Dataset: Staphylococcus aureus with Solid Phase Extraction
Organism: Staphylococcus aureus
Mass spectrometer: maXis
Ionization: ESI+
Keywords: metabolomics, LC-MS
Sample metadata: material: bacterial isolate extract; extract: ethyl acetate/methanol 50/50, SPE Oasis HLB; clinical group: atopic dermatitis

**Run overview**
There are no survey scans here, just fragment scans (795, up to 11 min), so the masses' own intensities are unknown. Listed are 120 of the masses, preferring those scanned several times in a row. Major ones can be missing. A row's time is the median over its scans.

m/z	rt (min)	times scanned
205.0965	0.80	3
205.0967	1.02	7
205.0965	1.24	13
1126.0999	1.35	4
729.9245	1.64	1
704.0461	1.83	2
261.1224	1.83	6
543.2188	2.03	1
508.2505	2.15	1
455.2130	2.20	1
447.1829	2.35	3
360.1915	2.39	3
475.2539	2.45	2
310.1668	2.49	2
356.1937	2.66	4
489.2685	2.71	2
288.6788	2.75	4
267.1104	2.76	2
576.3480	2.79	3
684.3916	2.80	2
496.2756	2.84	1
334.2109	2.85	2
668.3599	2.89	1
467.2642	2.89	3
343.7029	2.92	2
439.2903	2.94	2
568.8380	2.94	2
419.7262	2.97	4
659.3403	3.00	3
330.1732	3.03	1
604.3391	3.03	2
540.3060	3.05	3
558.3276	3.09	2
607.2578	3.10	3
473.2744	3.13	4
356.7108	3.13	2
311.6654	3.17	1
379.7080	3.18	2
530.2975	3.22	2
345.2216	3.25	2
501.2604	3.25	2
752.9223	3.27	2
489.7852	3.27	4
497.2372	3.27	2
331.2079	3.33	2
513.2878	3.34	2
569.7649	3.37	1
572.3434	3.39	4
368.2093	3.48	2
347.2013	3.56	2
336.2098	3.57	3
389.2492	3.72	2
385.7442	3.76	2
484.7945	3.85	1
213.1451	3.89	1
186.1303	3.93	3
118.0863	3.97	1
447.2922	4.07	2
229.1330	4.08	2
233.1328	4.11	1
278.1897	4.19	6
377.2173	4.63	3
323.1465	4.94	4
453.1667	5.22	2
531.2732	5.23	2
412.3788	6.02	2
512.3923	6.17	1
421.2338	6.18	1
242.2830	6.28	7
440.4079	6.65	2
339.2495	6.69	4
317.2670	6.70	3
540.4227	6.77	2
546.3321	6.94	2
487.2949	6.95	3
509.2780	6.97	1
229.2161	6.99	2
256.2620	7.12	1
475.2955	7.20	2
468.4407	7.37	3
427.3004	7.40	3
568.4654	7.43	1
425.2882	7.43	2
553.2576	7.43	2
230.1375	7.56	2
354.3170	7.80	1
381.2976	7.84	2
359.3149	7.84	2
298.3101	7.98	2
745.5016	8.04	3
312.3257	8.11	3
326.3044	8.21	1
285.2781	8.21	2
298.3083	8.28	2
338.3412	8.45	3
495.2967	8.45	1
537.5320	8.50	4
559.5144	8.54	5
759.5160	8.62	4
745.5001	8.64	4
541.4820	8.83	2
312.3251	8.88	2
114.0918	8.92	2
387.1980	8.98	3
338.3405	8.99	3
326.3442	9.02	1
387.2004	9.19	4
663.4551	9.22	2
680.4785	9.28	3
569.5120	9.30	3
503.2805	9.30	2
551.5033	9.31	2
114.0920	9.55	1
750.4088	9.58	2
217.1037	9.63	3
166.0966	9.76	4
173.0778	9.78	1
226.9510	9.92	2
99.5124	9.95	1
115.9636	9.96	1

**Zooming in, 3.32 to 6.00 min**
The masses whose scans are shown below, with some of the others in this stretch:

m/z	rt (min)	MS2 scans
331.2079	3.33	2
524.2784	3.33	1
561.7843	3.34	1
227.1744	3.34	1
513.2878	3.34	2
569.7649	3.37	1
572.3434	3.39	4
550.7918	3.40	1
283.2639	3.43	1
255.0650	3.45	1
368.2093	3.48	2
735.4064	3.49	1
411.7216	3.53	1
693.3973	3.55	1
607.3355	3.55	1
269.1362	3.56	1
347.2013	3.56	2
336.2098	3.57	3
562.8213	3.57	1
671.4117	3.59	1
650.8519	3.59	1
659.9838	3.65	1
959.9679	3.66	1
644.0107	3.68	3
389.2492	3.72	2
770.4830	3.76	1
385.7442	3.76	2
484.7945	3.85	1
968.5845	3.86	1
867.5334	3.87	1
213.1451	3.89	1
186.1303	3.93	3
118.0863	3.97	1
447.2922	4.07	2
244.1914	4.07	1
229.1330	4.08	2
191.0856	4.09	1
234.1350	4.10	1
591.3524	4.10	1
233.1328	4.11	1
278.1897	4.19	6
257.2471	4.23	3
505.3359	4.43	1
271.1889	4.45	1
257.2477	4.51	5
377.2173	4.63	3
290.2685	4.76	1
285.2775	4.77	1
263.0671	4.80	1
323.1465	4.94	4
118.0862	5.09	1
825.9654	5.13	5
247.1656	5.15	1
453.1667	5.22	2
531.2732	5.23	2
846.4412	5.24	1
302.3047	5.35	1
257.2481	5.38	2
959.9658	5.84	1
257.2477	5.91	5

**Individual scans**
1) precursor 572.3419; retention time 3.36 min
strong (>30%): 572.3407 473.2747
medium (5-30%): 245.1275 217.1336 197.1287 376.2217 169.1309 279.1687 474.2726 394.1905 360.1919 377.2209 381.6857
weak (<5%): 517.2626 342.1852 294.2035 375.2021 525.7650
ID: C30H46N5O6+; most likely C30H45N5O6 as [M+H]+. No structure assigned. Estimated probability 0.92.
Peaks: 197.1287 = C10H17N2O2+ | 217.1336 = C13H17N2O+ | 245.1275 = C14H17N2O2+ | 279.1687 = C15H23N2O3+ | 360.1919 = C19H26N3O4+ | 375.2021 = C19H27N4O4+ | 473.2747 = C25H37N4O5+ | 572.3407 = precursor
Structure candidates for C30H45N5O6 [M+H]+, most likely first: CC(C)CC(NC(=O)C(Cc1ccccc1)NC(=O)C1CCCN1C(=O)C1CCCN1C(=O)C(N)C(C)C)C(=O)O, p=0.45 | CCC(C)C(NC(=O)C(Cc1ccccc1)NC(=O)C1CCCN1C(=O)C1CCCN1C(=O)C(N)C(C)C)C(=O)O (in silico), p=0.04 | other, p=0.51

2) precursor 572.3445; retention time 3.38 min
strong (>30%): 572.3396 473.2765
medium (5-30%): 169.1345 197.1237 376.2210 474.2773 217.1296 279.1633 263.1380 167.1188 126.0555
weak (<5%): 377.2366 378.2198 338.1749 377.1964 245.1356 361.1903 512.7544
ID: Tentatively CC(C)CC(NC(=O)C(Cc1ccccc1)NC(=O)C1CCCN1C(=O)C1CCCN1C(=O)C(N)C(C)C)C(=O)O or a related isomer (C30H45N5O6, [M+H]+). This scan alone may not settle the call. Estimated probability 0.51.
Peaks: 126.0555 = C6H8NO2+ | 167.1188 = C9H15N2O+ | 169.1345 = C9H17N2O+ | 197.1237 = C5H17N4O4+ | 217.1296 = C8H17N4O3+ | 245.1356 = C12H21O5+ | 263.1380 = C14H19N2O3+ | 279.1633 = C10H23N4O5+ | 338.1749 = C21H24NO3+ | 377.1964 = C21H29O6+ | 377.2366 = C16H33N4O6+ | 473.2765 = C25H37N4O5+ | 572.3396 = precursor
Structure candidates for C30H45N5O6 [M+H]+, most likely first: CC(C)CC(NC(=O)C(Cc1ccccc1)NC(=O)C1CCCN1C(=O)C1CCCN1C(=O)C(N)C(C)C)C(=O)O, p=0.27 | CCC(C)C(NC(=O)C(Cc1ccccc1)NC(=O)C1CCCN1C(=O)C1CCCN1C(=O)C(N)C(C)C)C(=O)O (in silico), p=0.03 | other, p=0.70

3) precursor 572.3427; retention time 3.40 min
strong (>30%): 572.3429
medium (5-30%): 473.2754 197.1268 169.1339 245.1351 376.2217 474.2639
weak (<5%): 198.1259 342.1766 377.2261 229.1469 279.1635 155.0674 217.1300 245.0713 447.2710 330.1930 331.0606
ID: Tentatively CC(C)CC(NC(=O)C(Cc1ccccc1)NC(=O)C1CCCN1C(=O)C1CCCN1C(=O)C(N)C(C)C)C(=O)O or a related isomer (C30H45N5O6, [M+H]+). This scan alone may not settle the call. Estimated probability 0.52.
Peaks: 155.0674 = C3H11N2O5+ | 169.1339 = C9H17N2O+ | 197.1268 = C10H17N2O2+ | 198.1259 = C14H16N+ | 245.0713 = C16H9N2O+ | 245.1351 = C12H21O5+ | 279.1635 = C10H23N4O5+ | 473.2754 = C25H37N4O5+ | 474.2639 = C24H36N5O5+ | 572.3429 = precursor
Structure candidates for C30H45N5O6 [M+H]+, most likely first: CC(C)CC(NC(=O)C(Cc1ccccc1)NC(=O)C1CCCN1C(=O)C1CCCN1C(=O)C(N)C(C)C)C(=O)O, p=0.27 | CCC(C)C(NC(=O)C(Cc1ccccc1)NC(=O)C1CCCN1C(=O)C1CCCN1C(=O)C(N)C(C)C)C(=O)O (in silico), p=0.03 | other, p=0.70

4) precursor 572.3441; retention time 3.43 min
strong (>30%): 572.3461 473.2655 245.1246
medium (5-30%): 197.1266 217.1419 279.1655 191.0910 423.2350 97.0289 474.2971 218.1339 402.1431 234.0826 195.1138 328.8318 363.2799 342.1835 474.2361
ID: Tentatively CC(C)CC(NC(=O)C(Cc1ccccc1)NC(=O)C1CCCN1C(=O)C1CCCN1C(=O)C(N)C(C)C)C(=O)O or a related isomer (C30H45N5O6, [M+H]+). This scan alone may not settle the call. Estimated probability 0.52.
Peaks: 97.0289 = C5H5O2+ | 195.1138 = C10H15N2O2+ | 197.1266 = C10H17N2O2+ | 234.0826 = C6H12N5O5+ | 245.1246 = C9H17N4O4+ | 279.1655 = C10H23N4O5+ | 342.1835 = C19H24N3O3+ | 402.1431 = C18H20N5O6+ | 423.2350 = C24H31N4O3+ | 473.2655 = C26H37N2O6+ | 474.2361 = C23H32N5O6+ | 474.2971 = C26H40N3O5+ | 572.3461 = precursor
Structure candidates for C30H45N5O6 [M+H]+, most likely first: CC(C)CC(NC(=O)C(Cc1ccccc1)NC(=O)C1CCCN1C(=O)C1CCCN1C(=O)C(N)C(C)C)C(=O)O, p=0.40 | CCC(C)C(NC(=O)C(Cc1ccccc1)NC(=O)C1CCCN1C(=O)C1CCCN1C(=O)C(N)C(C)C)C(=O)O (in silico), p=0.03 | other, p=0.57

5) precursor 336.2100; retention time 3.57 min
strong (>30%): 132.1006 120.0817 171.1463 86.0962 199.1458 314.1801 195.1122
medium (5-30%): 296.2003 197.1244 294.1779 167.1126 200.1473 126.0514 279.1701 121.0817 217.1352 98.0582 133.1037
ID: Small ions: 86.0962 C5H12N+. Commonly read as 86.0962 (leucine or isoleucine immonium), though other structures fit. No formula scored well. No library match.

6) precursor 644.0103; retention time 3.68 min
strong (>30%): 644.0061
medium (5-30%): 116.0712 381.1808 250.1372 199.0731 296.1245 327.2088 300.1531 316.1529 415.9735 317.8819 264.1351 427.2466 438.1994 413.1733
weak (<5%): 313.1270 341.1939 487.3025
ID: Small ions: 116.0712 C5H10NO2+. No formula scored well. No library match.

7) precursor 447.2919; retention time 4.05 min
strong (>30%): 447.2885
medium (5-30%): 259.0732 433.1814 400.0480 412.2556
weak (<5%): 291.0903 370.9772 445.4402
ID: Tentative composition C21H44NaO8+. Another ion of the same compound would help confirm this.

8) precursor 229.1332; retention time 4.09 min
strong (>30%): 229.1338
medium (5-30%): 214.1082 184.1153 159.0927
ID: C14H17N2O+; most likely C14H16N2O as [M+H]+. No structure assigned. Estimated probability 0.71.
Peaks: 159.0927 = C10H11N2+ | 229.1338 = precursor
Structure candidates for C14H16N2O [M+H]+, most likely first: 7-methoxy-1,2,3,4-tetrahydroacridin-9-amine, COc1ccc2nc3c(c(N)c2c1)CCCC3, p=0.38 | 3-amino-6-(2,4-dimethylphenyl)-1-methylpyridin-2-one, Cc1ccc(-c2ccc(N)c(=O)n2C)c(C)c1, p=0.04 | other, p=0.58

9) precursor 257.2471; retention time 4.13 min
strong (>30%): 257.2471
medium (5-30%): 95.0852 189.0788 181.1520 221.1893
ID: C16H33O2+; most likely C16H32O2 as [M+H]+. No structure assigned.

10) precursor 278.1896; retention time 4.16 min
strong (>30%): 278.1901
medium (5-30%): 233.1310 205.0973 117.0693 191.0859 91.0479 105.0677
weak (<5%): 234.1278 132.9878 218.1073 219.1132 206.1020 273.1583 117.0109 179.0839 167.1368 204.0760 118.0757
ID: The ion is C20H24N+. Estimated probability 0.99.
Peaks: 105.0677 = C8H9+ | 117.0693 = C9H9+ | 179.0839 = C14H11+ | 191.0859 = C15H11+ | 233.1310 = C18H17+ | 234.1278 = C17H16N+ | 278.1901 = precursor

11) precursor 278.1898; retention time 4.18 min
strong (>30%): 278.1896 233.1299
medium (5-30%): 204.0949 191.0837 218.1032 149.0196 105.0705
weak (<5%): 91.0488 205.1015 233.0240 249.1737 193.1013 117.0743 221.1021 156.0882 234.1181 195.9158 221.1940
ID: The ion is C20H24N+. Estimated probability 1.00.
Peaks: 105.0705 = C8H9+ | 191.0837 = C15H11+ | 193.1013 = C15H13+ | 205.1015 = C16H13+ | 233.1299 = C18H17+ | 278.1896 = precursor

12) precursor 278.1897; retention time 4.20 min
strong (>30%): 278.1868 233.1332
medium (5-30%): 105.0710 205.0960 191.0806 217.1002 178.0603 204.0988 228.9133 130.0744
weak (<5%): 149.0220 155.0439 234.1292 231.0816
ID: The ion is C20H24N+.

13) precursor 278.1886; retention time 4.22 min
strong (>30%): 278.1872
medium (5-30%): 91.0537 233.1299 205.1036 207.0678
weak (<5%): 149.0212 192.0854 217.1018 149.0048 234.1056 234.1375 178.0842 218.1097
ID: The ion is C20H24N+. This scan alone may not settle the call.

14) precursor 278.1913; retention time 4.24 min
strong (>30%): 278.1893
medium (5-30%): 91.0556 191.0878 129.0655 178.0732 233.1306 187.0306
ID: The ion is C20H24N+.

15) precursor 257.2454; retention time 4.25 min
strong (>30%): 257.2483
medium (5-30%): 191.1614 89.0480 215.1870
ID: Tentative composition C16H33O2+. This scan alone may not settle the call.

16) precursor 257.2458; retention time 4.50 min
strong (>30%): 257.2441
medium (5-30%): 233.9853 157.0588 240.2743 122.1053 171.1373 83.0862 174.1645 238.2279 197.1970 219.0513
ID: Tentative composition C16H33O2+. This scan alone may not settle the call.

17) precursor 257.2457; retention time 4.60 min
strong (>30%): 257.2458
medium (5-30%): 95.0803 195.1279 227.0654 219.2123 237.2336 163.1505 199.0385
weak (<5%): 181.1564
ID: Tentative composition C16H33O2+. This scan alone may not settle the call.

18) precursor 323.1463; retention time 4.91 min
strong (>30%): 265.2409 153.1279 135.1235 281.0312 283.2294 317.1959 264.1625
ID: Tentative composition C15H24NaO6+. This scan alone may not settle the call.

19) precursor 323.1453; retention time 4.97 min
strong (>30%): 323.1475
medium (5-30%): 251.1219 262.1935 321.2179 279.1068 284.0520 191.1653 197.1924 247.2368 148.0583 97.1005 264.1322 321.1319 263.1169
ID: Tentative composition C15H24NaO6+. This scan alone may not settle the call.

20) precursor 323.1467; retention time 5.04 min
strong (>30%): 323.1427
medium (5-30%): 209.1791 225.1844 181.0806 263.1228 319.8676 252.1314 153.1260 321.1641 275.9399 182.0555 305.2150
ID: Tentative composition C15H24NaO6+. This scan alone may not settle the call.

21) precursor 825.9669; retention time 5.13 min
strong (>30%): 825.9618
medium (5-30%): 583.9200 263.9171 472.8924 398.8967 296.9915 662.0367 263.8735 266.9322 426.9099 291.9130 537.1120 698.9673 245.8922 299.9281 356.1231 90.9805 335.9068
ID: No formula scored well. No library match.

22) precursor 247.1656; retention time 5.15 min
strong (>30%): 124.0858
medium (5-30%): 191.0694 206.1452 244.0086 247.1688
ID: Tentative composition C16H23O2+. This scan alone may not settle the call. Much of the strong signal is not assigned to this ion.

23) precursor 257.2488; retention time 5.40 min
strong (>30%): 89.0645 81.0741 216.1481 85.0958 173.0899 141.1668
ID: Tentative composition C16H33O2+. This scan alone may not settle the call.

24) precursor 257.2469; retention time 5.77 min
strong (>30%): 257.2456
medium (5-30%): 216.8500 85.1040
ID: Tentative composition C16H33O2+. This scan alone may not settle the call.

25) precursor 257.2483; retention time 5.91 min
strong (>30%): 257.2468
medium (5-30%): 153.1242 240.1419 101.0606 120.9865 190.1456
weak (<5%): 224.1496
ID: Tentative composition C16H33O2+. This scan alone may not settle the call.

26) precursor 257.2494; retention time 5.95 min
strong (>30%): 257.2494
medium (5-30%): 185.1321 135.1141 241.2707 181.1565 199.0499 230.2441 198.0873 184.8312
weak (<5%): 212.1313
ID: Tentative composition C16H33O2+. This scan alone may not settle the call. Much of the strong signal is not assigned to this ion.

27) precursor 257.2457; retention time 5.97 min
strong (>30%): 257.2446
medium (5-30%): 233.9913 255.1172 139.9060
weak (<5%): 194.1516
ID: Tentative composition C16H33O2+. This scan alone may not settle the call.

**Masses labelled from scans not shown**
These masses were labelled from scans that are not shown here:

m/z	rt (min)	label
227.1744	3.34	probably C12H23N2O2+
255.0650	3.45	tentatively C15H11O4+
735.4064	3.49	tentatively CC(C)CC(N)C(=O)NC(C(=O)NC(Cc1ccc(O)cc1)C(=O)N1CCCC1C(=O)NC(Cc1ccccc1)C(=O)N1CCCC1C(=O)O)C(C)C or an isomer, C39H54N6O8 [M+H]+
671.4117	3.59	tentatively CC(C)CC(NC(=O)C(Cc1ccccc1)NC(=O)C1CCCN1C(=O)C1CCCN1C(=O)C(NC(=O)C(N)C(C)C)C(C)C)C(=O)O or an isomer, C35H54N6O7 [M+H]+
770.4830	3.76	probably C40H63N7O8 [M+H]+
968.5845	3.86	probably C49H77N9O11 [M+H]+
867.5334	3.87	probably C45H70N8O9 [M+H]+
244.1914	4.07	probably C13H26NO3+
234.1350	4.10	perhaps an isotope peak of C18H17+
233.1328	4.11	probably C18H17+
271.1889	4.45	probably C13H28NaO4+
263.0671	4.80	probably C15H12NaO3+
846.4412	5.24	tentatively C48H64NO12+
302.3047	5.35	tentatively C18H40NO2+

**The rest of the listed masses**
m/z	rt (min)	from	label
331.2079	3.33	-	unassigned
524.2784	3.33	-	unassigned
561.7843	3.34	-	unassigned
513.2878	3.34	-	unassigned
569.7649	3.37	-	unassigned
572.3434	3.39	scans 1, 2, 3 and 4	tentatively CC(C)CC(NC(=O)C(Cc1ccccc1)NC(=O)C1CCCN1C(=O)C1CCCN1C(=O)C(N)C(C)C)C(=O)O or an isomer, C30H45N5O6 [M+H]+
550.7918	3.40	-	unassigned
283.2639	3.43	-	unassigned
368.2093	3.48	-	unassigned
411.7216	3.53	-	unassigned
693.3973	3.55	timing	probably [M+Na]+ of the molecule that gives 671.4117 (C35H54N6O7)
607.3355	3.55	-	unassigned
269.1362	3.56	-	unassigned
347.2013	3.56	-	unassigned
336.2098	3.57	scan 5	unassigned
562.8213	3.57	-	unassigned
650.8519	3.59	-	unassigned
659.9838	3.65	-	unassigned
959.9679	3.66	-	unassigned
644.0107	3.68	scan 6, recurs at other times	unassigned (perhaps background, or a peak's tail)
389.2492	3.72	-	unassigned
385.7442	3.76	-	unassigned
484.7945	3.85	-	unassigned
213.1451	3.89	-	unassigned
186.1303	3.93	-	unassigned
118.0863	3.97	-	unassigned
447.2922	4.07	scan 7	tentatively C21H44NaO8+
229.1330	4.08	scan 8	probably C14H16N2O [M+H]+
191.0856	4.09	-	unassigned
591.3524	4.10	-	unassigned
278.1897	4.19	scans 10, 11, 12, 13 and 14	C20H24N+
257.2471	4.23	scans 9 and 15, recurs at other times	probably C16H32O2 [M+H]+ (perhaps background, or a peak's tail)
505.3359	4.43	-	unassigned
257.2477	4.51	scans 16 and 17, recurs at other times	tentatively C16H33O2+ (perhaps background, or a peak's tail)
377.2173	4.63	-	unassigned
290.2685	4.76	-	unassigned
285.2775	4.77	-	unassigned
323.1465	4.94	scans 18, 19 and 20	tentatively C15H24NaO6+
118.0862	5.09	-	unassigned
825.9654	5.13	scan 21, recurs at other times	unassigned (perhaps background, or a peak's tail)
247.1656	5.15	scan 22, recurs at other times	tentatively C16H23O2+ (the spectrum may be mixed) (perhaps background, or a peak's tail)
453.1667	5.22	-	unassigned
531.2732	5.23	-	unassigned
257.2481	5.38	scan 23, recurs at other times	tentatively C16H33O2+ (perhaps background, or a peak's tail)
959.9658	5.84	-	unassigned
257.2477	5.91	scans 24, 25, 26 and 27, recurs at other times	tentatively C16H33O2+ (perhaps background, or a peak's tail)

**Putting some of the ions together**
- At 3.59 min, 2 masses probably come from one molecule, tentatively CC(C)CC(NC(=O)C(Cc1ccccc1)NC(=O)C1CCCN1C(=O)C1CCCN1C(=O)C(NC(=O)C(N)C(C)C)C(C)C)C(=O)O or an isomer (C35H54N6O7): 671.4117 [M+H]+ and 693.3973 [M+Na]+.